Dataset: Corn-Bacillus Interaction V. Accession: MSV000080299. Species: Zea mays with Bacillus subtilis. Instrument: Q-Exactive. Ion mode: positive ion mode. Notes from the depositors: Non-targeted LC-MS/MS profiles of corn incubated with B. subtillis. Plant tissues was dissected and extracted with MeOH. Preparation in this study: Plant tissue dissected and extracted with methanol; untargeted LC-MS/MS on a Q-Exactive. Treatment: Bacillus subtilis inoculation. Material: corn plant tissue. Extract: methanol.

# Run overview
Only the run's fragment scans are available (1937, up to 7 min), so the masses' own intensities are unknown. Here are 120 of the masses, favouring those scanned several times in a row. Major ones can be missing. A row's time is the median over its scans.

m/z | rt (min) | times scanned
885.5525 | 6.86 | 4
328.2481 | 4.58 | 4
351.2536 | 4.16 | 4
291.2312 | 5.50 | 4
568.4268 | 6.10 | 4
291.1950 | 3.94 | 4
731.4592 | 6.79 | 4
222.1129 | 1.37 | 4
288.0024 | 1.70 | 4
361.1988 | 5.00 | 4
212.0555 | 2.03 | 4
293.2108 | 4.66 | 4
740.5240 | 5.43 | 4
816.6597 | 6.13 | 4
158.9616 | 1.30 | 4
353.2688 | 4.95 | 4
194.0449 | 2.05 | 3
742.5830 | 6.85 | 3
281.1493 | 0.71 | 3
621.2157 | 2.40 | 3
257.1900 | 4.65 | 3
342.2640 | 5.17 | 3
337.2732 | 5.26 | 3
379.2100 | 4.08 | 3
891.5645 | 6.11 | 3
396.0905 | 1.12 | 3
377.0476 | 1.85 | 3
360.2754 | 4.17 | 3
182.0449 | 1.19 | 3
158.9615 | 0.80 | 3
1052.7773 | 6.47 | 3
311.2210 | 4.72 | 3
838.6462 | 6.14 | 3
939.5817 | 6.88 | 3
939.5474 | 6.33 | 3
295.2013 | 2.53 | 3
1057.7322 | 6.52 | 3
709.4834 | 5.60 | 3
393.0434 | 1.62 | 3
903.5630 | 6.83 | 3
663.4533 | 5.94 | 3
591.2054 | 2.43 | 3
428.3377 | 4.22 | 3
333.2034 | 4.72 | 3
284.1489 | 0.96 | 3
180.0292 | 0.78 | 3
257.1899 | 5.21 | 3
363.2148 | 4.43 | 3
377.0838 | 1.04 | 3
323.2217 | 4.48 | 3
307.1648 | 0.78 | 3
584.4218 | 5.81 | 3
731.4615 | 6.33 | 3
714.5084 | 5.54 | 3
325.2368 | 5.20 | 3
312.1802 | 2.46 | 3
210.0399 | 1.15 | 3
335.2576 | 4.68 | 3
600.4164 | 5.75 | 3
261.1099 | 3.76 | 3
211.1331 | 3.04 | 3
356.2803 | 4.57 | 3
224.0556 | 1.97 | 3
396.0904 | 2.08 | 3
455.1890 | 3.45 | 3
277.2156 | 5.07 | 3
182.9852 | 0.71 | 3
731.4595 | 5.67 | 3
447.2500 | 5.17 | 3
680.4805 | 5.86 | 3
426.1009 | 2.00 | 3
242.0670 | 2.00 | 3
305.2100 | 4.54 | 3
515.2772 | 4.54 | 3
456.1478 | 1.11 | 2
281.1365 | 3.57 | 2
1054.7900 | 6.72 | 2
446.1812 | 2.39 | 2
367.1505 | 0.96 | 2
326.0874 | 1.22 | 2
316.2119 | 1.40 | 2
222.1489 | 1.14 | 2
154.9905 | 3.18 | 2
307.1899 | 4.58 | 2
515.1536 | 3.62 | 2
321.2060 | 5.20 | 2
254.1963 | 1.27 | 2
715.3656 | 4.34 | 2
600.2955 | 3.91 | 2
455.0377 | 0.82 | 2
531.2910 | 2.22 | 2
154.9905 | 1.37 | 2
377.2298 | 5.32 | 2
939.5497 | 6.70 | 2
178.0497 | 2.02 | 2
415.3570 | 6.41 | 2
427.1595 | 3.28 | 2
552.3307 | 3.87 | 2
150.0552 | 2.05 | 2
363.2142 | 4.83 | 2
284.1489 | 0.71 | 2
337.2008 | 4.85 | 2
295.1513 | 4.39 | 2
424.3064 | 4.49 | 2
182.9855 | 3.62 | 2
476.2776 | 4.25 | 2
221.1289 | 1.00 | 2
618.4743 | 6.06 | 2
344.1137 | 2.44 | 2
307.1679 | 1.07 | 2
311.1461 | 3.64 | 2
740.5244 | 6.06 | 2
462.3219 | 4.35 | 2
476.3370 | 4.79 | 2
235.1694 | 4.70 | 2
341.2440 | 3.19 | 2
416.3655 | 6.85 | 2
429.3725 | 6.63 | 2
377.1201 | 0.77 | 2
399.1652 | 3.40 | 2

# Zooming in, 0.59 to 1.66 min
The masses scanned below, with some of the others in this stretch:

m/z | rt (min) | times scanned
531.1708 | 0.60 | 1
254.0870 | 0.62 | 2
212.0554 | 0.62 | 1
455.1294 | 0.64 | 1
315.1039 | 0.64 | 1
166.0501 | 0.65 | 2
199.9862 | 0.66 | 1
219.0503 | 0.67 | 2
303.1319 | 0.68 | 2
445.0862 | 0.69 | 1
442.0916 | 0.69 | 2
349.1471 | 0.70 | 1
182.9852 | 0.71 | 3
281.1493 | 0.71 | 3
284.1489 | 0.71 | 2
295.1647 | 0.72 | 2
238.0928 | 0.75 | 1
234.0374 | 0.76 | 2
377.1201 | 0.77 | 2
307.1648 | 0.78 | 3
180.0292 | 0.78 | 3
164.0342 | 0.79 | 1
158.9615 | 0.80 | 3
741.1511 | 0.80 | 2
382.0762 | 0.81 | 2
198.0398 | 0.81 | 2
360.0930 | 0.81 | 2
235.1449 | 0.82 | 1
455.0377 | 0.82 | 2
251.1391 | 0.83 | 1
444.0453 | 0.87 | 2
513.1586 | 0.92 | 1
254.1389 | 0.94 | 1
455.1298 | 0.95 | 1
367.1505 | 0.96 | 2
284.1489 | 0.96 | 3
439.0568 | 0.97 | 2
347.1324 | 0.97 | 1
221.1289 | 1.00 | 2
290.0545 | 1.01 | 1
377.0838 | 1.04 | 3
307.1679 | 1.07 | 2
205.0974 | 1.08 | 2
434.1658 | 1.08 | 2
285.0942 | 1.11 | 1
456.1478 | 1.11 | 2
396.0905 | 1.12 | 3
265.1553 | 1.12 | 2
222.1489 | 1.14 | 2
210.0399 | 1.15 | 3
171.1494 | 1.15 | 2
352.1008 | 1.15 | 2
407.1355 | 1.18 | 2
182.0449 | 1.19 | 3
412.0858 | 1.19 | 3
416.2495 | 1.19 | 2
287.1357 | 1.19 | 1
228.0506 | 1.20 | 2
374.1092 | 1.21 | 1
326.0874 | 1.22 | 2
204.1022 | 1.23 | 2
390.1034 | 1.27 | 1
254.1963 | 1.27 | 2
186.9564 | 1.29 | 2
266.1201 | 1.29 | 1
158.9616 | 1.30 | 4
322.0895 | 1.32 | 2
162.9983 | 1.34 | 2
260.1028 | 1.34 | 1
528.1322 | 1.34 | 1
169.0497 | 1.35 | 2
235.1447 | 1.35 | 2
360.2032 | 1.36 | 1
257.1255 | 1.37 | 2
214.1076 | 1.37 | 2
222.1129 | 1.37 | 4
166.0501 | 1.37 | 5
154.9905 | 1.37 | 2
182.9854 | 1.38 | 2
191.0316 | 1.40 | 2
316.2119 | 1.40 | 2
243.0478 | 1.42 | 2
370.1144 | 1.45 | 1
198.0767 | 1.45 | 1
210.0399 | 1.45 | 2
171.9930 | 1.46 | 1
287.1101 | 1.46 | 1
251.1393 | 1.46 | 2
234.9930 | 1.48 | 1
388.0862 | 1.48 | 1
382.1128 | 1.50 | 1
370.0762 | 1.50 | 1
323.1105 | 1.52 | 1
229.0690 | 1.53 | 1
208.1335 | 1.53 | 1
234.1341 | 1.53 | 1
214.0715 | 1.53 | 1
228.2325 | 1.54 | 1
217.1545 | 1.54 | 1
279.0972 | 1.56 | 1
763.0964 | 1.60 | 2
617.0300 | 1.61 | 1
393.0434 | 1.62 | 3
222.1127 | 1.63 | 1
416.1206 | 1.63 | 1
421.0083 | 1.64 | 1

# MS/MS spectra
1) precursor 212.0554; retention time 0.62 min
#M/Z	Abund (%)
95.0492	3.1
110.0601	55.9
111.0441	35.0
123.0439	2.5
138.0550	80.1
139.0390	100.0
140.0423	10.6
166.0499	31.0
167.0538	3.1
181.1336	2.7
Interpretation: [M+H]+ of C9H9NO5, probably DIMBOA, COc1ccc2c(c1)OC(O)C(=O)N2O. Estimated probability 0.74.
Fragment ions: 166.0499 C8H8NO3+ (CH2O2 lost) | 139.0390 C7H7O3+ (C2H3NO2 lost) | 138.0550 C7H8NO2+ (C2H2O3 lost) | 111.0441 C6H7O2+ | 110.0601 C6H8NO+
Ranked candidates for C9H9NO5 [M+H]+: DIMBOA, COc1ccc2c(c1)OC(O)C(=O)N2O, p=74% | 2,5-dihydroxy-7-methoxy-4H-1,4-benzoxazin-3-one, COc1cc(O)c2c(c1)OC(O)C(=O)N2, p=3% | other, p=23%

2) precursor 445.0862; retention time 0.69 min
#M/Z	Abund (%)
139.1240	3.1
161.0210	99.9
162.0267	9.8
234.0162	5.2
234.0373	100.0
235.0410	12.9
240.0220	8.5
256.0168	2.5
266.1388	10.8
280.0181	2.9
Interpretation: Comes out with scan 1, and together they fit one molecule, C9H9NO5, as [M+H]+ there and [2M+Na]+ here. That would make the ion C18H18N2NaO10+.
Fragment ions: 234.0373 C9H9NNaO5+ | 161.0210 C7H6NaO3+

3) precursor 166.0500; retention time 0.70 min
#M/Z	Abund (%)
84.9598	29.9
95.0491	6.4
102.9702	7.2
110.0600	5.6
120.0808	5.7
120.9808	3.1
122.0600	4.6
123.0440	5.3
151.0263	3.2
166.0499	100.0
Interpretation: Reads as calcium adduct ion (CaC2H12N3O3+). Estimated probability 0.59.

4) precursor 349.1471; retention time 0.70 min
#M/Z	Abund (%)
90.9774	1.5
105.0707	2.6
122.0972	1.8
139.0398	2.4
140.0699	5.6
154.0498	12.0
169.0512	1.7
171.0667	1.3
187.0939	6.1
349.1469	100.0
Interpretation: Tentative composition C13H26NaO9+. This scan alone may not settle the call.

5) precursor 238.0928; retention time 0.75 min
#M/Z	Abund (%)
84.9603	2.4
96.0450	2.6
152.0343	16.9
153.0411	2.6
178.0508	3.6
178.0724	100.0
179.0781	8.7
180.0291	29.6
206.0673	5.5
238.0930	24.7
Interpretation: Tentative composition C9H12N5O3+. Estimated probability 0.65.
Fragment ions: 238.0930 precursor | 206.0673 C8H8N5O2+ (CH4O lost) | 180.0291 C6H4N4O3+• | 178.0724 C7H8N5O+ (C2H4O2 lost) | 152.0343 C7H6NO3+ (C2H6N4 lost)

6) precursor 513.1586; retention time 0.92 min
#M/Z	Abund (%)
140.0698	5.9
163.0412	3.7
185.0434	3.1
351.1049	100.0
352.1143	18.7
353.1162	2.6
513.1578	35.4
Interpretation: Likely formula C21H30O13 ([M+Na]+, ion C21H30NaO13+). This scan alone may not settle the call. Estimated probability 0.88.
Fragment ions: 513.1578 precursor | 351.1049 C15H20NaO8+

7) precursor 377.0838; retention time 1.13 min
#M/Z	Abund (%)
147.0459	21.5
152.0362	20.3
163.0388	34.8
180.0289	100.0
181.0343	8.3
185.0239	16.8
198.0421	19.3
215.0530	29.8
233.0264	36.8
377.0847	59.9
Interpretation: Tentative composition C16H18NaO9+.

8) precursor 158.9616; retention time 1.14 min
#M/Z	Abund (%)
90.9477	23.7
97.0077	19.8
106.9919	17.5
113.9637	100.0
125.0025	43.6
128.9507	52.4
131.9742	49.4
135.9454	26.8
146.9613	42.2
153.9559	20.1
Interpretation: Reads as salt cluster ion. Estimated probability 0.80.

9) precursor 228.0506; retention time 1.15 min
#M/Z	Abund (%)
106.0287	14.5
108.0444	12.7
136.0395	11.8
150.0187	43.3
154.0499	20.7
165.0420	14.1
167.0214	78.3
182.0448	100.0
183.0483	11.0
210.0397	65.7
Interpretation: Composition C9H10NO6+; not identified further. Estimated probability 0.99.
Fragment ions: 210.0397 C9H8NO5+ (H2O lost) | 182.0448 C8H8NO4+ (CH2O2 lost) | 167.0214 C7H5NO4+• | 165.0420 C8H7NO3+• | 154.0499 C7H8NO3+ (C2H2O3 lost) | 150.0187 C7H4NO3+ (C2H6O3 lost) | 136.0395 C7H6NO2+ (C2H4O4 lost) | 108.0444 C6H6NO+ | 106.0287 C6H4NO+

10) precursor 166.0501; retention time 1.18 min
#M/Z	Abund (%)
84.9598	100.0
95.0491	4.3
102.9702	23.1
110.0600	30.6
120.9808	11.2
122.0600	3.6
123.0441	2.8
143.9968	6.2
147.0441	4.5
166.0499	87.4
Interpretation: Tentative composition C8H8NO3+. Possibly formed in the source. Some main peaks are unassigned, so the spectrum may be mixed.

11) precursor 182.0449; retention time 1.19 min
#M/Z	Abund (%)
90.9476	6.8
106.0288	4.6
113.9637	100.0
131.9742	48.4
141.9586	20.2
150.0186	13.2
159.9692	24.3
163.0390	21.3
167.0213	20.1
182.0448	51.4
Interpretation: Composition C8H8NO4+; not identified further. This scan alone may not settle the call. Some main peaks are unassigned, so the spectrum may be mixed.

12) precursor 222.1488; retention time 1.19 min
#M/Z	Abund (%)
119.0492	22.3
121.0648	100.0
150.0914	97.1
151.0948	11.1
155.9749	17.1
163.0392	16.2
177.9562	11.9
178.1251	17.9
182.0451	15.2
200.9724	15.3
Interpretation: Composition C13H20NO2+; not identified further. Estimated probability 1.00.
Fragment ions: 150.0914 C9H12NO+ (C4H8O lost) | 121.0648 C8H9O+ | 119.0492 C8H7O+

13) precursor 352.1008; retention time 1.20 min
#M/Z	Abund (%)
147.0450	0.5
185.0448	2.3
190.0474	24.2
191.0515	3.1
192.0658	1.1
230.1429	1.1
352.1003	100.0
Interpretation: Likely formula C14H19NO8 ([M+Na]+, ion C14H19NNaO8+). Estimated probability 0.71.
Fragment ions: 352.1003 precursor | 192.0658 C10H10NO3+ | 190.0474 C8H9NNaO3+ | 185.0448 C8H9O5+
Ranked candidates for C14H19NO8 [M+Na]+: Lithospermoside, N#CC=C1C=CC(O)C(O)C1OC1OC(CO)C(O)C(O)C1O, p=10% | other, p=90%

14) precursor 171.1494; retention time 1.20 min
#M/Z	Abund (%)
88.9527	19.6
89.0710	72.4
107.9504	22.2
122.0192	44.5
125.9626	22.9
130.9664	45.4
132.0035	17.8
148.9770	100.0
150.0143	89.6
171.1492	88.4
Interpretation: Tentative composition C9H19N2O+. This scan alone may not settle the call. Some main peaks are unassigned, so the spectrum may be mixed.

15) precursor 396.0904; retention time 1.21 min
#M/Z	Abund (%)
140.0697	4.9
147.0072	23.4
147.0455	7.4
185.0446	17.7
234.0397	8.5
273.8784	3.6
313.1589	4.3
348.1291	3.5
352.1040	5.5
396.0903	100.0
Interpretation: Tentative composition C15H19NNaO10+. This scan alone may not settle the call. Estimated probability 0.84.
Fragment ions: 396.0903 precursor | 234.0397 C11H8NO5+ | 185.0446 C8H9O5+ | 140.0697 C7H10NO2+
Ranked candidates for C15H19NO10 [M+Na]+: DIMBOA + O-Hex, COc1ccc2c(c1)OC(OC1OC(CO)C(O)C(O)C1O)C(=O)N2O, p=19% | other, p=81%

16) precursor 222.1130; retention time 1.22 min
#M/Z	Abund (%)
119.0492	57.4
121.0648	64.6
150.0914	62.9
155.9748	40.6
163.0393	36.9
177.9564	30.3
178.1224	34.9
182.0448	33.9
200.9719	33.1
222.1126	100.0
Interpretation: Likely formula C12H15NO3 ([M+H]+, ion C12H16NO3+). This scan alone may not settle the call. Estimated probability 0.84.
Fragment ions: 222.1126 precursor | 178.1224 C11H16NO+ (CO2 lost) | 163.0393 C9H7O3+ (C3H9N lost) | 150.0914 C9H12NO+ (C3H4O2 lost) | 121.0648 C8H9O+ | 119.0492 C8H7O+

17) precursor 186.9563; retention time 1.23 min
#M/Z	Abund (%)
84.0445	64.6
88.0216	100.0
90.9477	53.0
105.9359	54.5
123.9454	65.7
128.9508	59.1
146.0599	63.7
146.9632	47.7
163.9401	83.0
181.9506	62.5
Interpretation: Reads as inorganic or metal-containing ion. Estimated probability 0.80.

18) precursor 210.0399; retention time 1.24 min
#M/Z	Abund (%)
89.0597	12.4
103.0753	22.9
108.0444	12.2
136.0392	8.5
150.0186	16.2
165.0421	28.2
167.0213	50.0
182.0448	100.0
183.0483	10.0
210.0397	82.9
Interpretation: Tentative composition C9H8NO5+. Estimated probability 0.70.
Fragment ions: 210.0397 precursor | 182.0448 C8H8NO4+ (CO lost) | 167.0213 C7H5NO4+• | 165.0421 C8H7NO3+• | 150.0186 C7H4NO3+ (C2H4O2 lost) | 136.0392 C7H6NO2+ (C2H2O3 lost) | 108.0444 C6H6NO+

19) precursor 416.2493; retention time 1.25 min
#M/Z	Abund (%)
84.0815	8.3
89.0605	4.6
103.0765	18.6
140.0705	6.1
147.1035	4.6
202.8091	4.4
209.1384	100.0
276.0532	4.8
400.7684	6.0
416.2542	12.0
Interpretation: Tentative composition C17H38NO10+. The call may need more than this one scan. Estimated probability 0.70.
Fragment ions: 209.1384 C9H21O5+ | 103.0765 C5H11O2+ | 89.0605 C4H9O2+

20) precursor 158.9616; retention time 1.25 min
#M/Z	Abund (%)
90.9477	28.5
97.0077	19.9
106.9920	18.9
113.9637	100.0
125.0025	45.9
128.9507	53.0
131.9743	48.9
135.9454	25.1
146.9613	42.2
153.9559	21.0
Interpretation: Reads as salt cluster ion. Estimated probability 0.80.

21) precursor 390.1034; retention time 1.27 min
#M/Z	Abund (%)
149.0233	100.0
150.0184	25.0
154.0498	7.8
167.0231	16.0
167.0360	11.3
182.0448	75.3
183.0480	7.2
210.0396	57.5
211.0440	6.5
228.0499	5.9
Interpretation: Likely formula C15H19NO11 ([M+H]+, ion C15H20NO11+). Estimated probability 0.82.
Fragment ions: 228.0499 C9H10NO6+ | 210.0396 C9H8NO5+ | 182.0448 C8H8NO4+ | 154.0498 C7H8NO3+ | 150.0184 C7H4NO3+ | 149.0233 C8H5O3+
Ranked candidates for C15H19NO11 [M+H]+: COc1c(O)ccc2c1OC(OC1OC(CO)C(O)C(O)C1O)C(=O)N2O, p=34% | other, p=66%

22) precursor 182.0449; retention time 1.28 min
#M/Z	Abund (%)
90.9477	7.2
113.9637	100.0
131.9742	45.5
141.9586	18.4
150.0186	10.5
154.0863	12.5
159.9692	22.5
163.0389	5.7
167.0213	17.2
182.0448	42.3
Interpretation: Composition C8H8NO4+; not identified further. This scan alone may not settle the call. Some main peaks are unassigned, so the spectrum may be mixed.

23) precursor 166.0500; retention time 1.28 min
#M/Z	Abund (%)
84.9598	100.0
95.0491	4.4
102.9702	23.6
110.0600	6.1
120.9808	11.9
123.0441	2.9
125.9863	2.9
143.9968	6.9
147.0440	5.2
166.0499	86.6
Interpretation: Tentative composition C8H8NO3+. Possibly formed in the source. Some main peaks are unassigned, so the spectrum may be mixed.

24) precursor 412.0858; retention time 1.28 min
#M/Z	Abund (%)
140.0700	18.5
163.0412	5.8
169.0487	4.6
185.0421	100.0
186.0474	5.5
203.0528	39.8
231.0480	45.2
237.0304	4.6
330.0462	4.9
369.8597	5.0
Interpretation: Likely formula C15H19NO11 ([M+Na]+, ion C15H19NNaO11+). This ion alone may not settle the call. Estimated probability 0.76.
Fragment ions: 330.0462 C12H12NO10+ (C3H7NaO lost) | 231.0480 C7H12NaO7+ | 203.0528 C6H12NaO6+ | 185.0421 C6H10NaO5+ | 169.0487 C8H9O4+ | 140.0700 C7H10NO2+

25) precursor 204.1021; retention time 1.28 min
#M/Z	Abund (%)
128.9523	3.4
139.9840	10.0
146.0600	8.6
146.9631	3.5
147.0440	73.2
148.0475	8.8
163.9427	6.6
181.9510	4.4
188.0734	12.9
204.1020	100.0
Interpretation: Likely formula C12H13NO2 ([M+H]+, ion C12H14NO2+). Estimated probability 0.81.
Fragment ions: 204.1020 precursor | 147.0440 C9H7O2+ (C3H7N lost) | 146.0600 C9H8NO+ (C3H6O lost)
Ranked candidates: N-cyclopropyl-3-(4-hydroxyphenyl)prop-2-enamide, O=C(C=Cc1ccc(O)cc1)NC1CC1 as [M+H]+, p=46% | 3-(4-hydroxyphenyl)-N-prop-2-enylprop-2-enamide, C=CCNC(=O)C=Cc1ccc(O)cc1 as [M+H]+, p=4% | 3-(4-hydroxyphenyl)-N-[(2R)-2-hydroxypropyl]prop-2-enamide, CC(O)CNC(=O)C=Cc1ccc(O)cc1 as [M+H-H2O]+, p=4% | other, p=46%

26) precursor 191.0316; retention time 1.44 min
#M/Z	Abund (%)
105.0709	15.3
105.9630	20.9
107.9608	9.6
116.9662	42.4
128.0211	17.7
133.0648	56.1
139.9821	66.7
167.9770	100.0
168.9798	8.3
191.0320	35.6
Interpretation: Composition C8H8NaO4+; not identified further. This ion alone may not settle the call. Some main peaks are unassigned, so the spectrum may be mixed.

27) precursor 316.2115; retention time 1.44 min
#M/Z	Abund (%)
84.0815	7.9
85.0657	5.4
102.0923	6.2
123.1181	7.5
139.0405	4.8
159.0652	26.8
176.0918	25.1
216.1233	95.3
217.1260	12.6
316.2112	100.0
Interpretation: [M+H]+ of C16H29NO5; best candidate, uncertain: COC(=O)CCC(=O)OCCN1C(C)(C)CC(O)CC1(C)C. Estimated probability 0.65.
Fragment ions: 316.2112 precursor | 216.1233 C10H18NO4+ | 176.0918 C7H14NO4+ | 159.0652 C7H11O4+ | 102.0923 C5H12NO+ | 85.0657 C5H9O+ | 84.0815 C5H10N+
Ranked candidates for C16H29NO5 [M+H]+: COC(=O)CCC(=O)OCCN1C(C)(C)CC(O)CC1(C)C, p=65% | C=C(CC(=O)OC)OOCCN1C(C)(C)CC(O)CC1(C)C, p=6% | COC(=O)CCC(=O)OCCN1C(C)(C)CCC(O)C1(C)C, p=3% | other, p=26%

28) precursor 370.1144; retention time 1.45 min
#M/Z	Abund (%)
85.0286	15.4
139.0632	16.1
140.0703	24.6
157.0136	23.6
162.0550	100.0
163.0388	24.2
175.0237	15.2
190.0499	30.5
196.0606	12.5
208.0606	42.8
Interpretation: Likely formula C16H19NO9 ([M+H]+, ion C16H20NO9+). This scan alone may not settle the call. Estimated probability 0.76.
Fragment ions: 208.0606 C10H10NO4+ | 196.0606 C9H10NO4+ | 190.0499 C10H8NO3+ | 175.0237 C6H7O6+ | 163.0388 C9H7O3+ | 162.0550 C9H8NO2+ | 157.0136 C6H5O5+ | 140.0703 C7H10NO2+ | 139.0632 C7H9NO2+• | 85.0286 C4H5O2+
Ranked candidates for C16H19NO9 [M+H]+: 7-hydroxy-2-oxindole-3-acetic acid beta-glucoside, O=C(O)CC1C(=O)Nc2c(OC3OC(CO)C(O)C(O)C3O)cccc21, p=11% | other, p=89%

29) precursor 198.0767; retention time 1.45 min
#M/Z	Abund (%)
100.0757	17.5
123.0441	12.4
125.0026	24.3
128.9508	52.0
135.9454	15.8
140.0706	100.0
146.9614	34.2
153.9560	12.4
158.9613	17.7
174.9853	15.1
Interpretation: Tentative composition C9H12NO4+. This scan alone may not settle the call. Some main peaks are unassigned, so the spectrum may be mixed.

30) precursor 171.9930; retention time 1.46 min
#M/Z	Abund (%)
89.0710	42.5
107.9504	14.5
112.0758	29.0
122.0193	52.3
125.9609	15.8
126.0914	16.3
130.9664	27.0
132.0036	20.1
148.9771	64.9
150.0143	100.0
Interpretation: Reads as iron adduct ion (FeC4H8N2O2+). Estimated probability 0.87.

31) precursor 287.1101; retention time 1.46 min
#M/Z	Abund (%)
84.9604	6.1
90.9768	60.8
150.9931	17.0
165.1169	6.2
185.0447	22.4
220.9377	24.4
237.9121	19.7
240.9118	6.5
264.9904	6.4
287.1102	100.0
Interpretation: Tentative composition C11H20NaO7+. This scan alone may not settle the call.

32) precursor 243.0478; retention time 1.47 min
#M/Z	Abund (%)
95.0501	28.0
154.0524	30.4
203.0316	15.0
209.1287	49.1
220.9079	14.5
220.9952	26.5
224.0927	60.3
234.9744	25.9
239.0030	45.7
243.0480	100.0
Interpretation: Tentative composition C8H12NaO7+. This ion alone may not settle the call. Some main peaks are unassigned, so the spectrum may be mixed.

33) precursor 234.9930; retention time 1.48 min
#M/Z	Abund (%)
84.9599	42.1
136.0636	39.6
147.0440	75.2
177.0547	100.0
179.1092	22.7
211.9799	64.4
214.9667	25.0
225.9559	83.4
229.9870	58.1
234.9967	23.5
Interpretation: Reads as inorganic or metal-containing ion. Estimated probability 0.80.

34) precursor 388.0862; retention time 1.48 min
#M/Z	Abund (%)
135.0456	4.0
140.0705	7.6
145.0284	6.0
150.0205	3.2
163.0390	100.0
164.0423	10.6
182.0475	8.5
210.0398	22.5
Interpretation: Likely formula C15H17NO11 ([M+H]+, ion C15H18NO11+). Estimated probability 0.75.
Fragment ions: 210.0398 C9H8NO5+ | 163.0390 C9H7O3+ | 145.0284 C9H5O2+ | 140.0705 C7H10NO2+
Ranked candidates: O=C(C=Cc1ccc(O)c(O)c1)OC(C(=O)O)C(O)C(O)C(O)C(=O)NO as [M+H]+ (in silico), p=7% | 2-O-Caffeoylhydroxycitric acid, O=C(O)CC(O)(C(=O)O)C(OC(=O)C=Cc1ccc(O)c(O)c1)C(=O)O as [M+NH4]+, p=5% | other, p=88%

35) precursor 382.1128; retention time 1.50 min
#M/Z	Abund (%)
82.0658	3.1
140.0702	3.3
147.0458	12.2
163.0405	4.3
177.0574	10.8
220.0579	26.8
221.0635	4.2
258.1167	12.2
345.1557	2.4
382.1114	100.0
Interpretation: Tentative composition C15H21NNaO9+. Estimated probability 0.67.
Fragment ions: 382.1114 precursor | 220.0579 C9H11NNaO4+ | 177.0574 C13H7N+• | 140.0702 C7H10NO2+ | 82.0658 C5H8N+

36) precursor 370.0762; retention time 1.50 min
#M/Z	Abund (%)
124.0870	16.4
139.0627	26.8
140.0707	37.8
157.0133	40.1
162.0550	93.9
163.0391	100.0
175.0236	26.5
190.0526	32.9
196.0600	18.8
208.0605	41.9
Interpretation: Likely formula C15H15NO10 ([M+H]+, ion C15H16NO10+). Estimated probability 0.75.
Fragment ions: 208.0605 C10H10NO4+ | 196.0600 C9H10NO4+ | 175.0236 C6H7O6+ | 163.0391 C9H7O3+ | 162.0550 C9H8NO2+ | 157.0133 C6H5O5+ | 140.0707 C7H10NO2+ | 139.0627 C7H9NO2+•

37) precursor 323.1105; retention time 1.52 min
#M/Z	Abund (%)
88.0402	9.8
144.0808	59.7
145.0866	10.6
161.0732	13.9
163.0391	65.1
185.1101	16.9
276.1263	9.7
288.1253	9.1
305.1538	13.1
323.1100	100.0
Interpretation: Fragments with one fitting formula: 144.0808 C10H10N+, 88.0402 C3H6NO2+. Formula: undetermined. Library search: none.

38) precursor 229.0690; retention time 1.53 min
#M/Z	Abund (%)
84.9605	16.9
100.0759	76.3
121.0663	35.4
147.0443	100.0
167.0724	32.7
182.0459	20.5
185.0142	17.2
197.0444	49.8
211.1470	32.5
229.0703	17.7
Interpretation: Formula: undetermined. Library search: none.

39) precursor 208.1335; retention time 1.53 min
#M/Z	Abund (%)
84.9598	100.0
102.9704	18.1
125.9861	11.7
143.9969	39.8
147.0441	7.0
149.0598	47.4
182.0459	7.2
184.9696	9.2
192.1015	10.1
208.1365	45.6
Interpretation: Tentative composition C12H18NO2+. Some main peaks are unassigned, so the spectrum may be mixed.

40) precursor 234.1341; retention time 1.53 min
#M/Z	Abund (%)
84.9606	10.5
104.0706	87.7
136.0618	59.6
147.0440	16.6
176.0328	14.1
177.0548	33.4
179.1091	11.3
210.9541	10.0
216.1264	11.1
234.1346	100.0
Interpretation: Likely formula C10H19NO5 ([M+H]+, ion C10H20NO5+).

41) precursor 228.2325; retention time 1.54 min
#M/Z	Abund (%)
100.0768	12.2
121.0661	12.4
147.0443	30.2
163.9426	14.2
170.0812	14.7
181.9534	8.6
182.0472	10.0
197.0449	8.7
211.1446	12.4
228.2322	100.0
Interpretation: Tentative composition C14H30NO+. This scan alone may not settle the call.

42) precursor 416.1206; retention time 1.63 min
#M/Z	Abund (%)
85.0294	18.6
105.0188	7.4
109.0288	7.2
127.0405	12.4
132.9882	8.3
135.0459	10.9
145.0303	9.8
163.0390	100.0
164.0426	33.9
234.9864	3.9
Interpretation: Fragments with one fitting formula: 105.0188 C3H5O4+, 85.0294 C4H5O2+. Formula: undetermined. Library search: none.

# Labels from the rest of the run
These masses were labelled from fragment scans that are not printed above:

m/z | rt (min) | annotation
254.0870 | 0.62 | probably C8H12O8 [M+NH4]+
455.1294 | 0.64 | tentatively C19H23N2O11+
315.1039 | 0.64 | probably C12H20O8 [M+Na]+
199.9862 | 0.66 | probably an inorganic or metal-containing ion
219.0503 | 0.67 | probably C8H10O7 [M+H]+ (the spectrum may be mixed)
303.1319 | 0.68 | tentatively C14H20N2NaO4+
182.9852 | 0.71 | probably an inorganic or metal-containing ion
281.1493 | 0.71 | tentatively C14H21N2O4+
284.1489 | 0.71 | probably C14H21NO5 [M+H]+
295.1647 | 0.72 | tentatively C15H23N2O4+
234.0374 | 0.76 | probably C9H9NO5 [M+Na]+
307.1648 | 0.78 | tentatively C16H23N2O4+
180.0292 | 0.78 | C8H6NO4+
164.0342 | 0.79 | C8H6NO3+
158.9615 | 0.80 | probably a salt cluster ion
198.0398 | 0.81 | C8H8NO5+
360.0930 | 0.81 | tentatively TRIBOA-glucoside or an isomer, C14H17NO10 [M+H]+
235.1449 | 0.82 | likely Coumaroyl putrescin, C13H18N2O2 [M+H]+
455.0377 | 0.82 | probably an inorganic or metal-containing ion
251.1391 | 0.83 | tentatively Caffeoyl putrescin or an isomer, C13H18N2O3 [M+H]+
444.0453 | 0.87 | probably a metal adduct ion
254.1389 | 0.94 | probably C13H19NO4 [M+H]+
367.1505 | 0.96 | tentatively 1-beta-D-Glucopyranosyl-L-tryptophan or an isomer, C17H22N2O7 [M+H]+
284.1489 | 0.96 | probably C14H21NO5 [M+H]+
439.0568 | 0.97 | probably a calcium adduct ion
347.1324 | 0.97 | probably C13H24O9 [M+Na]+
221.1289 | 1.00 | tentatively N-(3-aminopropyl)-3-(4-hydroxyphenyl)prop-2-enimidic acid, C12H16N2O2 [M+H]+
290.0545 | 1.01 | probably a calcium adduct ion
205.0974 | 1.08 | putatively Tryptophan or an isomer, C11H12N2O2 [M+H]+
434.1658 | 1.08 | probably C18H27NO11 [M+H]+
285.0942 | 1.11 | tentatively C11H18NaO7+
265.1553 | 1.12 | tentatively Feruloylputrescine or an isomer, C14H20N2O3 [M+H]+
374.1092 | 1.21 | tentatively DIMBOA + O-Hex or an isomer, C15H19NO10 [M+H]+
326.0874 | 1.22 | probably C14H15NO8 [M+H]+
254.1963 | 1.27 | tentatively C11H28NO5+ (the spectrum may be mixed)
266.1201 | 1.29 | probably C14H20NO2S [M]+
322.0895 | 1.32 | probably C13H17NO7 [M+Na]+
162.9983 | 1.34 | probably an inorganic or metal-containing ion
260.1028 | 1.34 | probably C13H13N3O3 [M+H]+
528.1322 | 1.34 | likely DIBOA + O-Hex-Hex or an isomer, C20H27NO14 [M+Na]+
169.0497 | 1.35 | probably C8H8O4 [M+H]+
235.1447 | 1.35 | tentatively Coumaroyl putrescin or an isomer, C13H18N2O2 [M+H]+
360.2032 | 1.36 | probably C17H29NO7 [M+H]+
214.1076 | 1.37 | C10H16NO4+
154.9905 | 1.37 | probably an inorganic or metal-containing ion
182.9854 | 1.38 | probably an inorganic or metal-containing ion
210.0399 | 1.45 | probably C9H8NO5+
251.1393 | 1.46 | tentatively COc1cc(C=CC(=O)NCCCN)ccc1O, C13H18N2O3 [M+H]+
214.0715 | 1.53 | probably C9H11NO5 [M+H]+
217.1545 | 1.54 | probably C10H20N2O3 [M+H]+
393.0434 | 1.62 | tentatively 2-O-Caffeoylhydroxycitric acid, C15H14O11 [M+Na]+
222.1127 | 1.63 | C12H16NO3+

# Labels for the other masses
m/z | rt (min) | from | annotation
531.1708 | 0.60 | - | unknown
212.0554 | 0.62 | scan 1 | likely DIMBOA, C9H9NO5 [M+H]+
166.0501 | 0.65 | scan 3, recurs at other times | probably a calcium adduct ion (perhaps background, or a peak's tail)
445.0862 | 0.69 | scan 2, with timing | probably [2M+Na]+ of the molecule that gives 212.0554 (likely DIMBOA)
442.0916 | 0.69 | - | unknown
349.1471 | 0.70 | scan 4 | tentatively C13H26NaO9+
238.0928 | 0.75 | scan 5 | tentatively C9H12N5O3+
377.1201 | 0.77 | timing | probably [M+NH4]+ of the molecule that gives 360.0930 (tentatively TRIBOA-glucoside or an isomer)
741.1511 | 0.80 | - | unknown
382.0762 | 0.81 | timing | probably [M+Na]+ of the molecule that gives 360.0930 (tentatively TRIBOA-glucoside or an isomer)
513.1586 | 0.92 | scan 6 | probably C21H30O13 [M+Na]+
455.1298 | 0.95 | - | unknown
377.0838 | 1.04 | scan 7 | tentatively C16H18NaO9+
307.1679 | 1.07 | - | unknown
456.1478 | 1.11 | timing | probably [M+Na]+ of the molecule that gives 434.1658 (C18H27NO11)
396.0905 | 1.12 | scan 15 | tentatively C15H19NNaO10+
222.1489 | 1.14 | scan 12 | C13H20NO2+
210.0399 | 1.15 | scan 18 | tentatively C9H8NO5+
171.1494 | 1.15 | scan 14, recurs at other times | tentatively C9H19N2O+ (the spectrum may be mixed) (perhaps background, or a peak's tail)
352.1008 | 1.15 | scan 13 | probably C14H19NO8 [M+Na]+
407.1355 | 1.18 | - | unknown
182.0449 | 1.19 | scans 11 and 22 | probably C8H8NO4+ (the spectrum may be mixed)
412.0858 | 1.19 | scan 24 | probably C15H19NO11 [M+Na]+
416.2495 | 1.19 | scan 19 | tentatively C17H38NO10+
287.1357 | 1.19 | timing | probably [M+Na]+ of the molecule that gives 265.1553 (tentatively Feruloylputrescine or an isomer)
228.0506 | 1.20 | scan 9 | C9H10NO6+
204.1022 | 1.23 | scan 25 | probably C12H13NO2 [M+H]+
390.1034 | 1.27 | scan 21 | probably C15H19NO11 [M+H]+
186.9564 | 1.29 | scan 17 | probably an inorganic or metal-containing ion
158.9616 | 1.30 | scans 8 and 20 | probably a salt cluster ion
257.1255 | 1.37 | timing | probably [M+Na]+ of the molecule that gives 235.1447 (tentatively Coumaroyl putrescin or an isomer)
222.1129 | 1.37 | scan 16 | probably C12H15NO3 [M+H]+
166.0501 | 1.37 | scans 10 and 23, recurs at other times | tentatively C8H8NO3+ (the spectrum may be mixed) (perhaps background, or a peak's tail)
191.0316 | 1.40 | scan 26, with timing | probably [M+Na]+ of the molecule that gives 169.0497 (C8H8O4)
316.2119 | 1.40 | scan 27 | tentatively COC(=O)CCC(=O)OCCN1C(C)(C)CC(O)CC1(C)C, C16H29NO5 [M+H]+, usually a lab contaminant
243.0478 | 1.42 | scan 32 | tentatively C8H12NaO7+ (the spectrum may be mixed)
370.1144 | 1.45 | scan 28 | probably C16H19NO9 [M+H]+
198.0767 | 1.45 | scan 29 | tentatively C9H12NO4+ (the spectrum may be mixed)
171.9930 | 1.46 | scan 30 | probably an iron adduct ion
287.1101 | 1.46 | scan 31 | tentatively C11H20NaO7+
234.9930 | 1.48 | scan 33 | probably an inorganic or metal-containing ion
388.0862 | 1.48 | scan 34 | probably C15H17NO11 [M+H]+
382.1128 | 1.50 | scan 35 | tentatively C15H21NNaO9+
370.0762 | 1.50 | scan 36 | probably C15H15NO10 [M+H]+
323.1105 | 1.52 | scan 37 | unknown
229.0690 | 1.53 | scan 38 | unknown
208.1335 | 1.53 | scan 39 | tentatively C12H18NO2+ (the spectrum may be mixed)
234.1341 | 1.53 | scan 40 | probably C10H19NO5 [M+H]+
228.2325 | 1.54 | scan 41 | tentatively C14H30NO+
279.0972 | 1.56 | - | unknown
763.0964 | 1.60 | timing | probably [2M+Na]+ of the molecule that gives 393.0434 (tentatively 2-O-Caffeoylhydroxycitric acid)
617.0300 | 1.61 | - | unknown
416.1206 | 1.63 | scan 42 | unknown
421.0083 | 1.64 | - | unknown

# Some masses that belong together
- At 0.62 min, 2 masses probably come from one molecule, likely DIMBOA (C9H9NO5): 212.0554 [M+H]+ and 445.0862 [2M+Na]+.
- At 0.81 min, 3 masses probably come from one molecule, tentatively TRIBOA-glucoside or an isomer (C14H17NO10): 360.0930 [M+H]+, 382.0762 [M+Na]+ and 377.1201 [M+NH4]+.
- At 1.08 min, 2 masses probably come from one molecule, C18H27NO11: 434.1658 [M+H]+ and 456.1478 [M+Na]+.
- At 1.12 min, 2 masses probably come from one molecule, tentatively Feruloylputrescine or an isomer (C14H20N2O3): 265.1553 [M+H]+ and 287.1357 [M+Na]+.
- At 1.35 min, 2 masses probably come from one molecule, C8H8O4: 169.0497 [M+H]+ and 191.0316 [M+Na]+.
- At 1.35 min, 2 masses probably come from one molecule, tentatively Coumaroyl putrescin or an isomer (C13H18N2O2): 235.1447 [M+H]+ and 257.1255 [M+Na]+.
- At 1.62 min, 2 masses probably come from one molecule, tentatively 2-O-Caffeoylhydroxycitric acid (C15H14O11): 393.0434 [M+Na]+ and 763.0964 [2M+Na]+.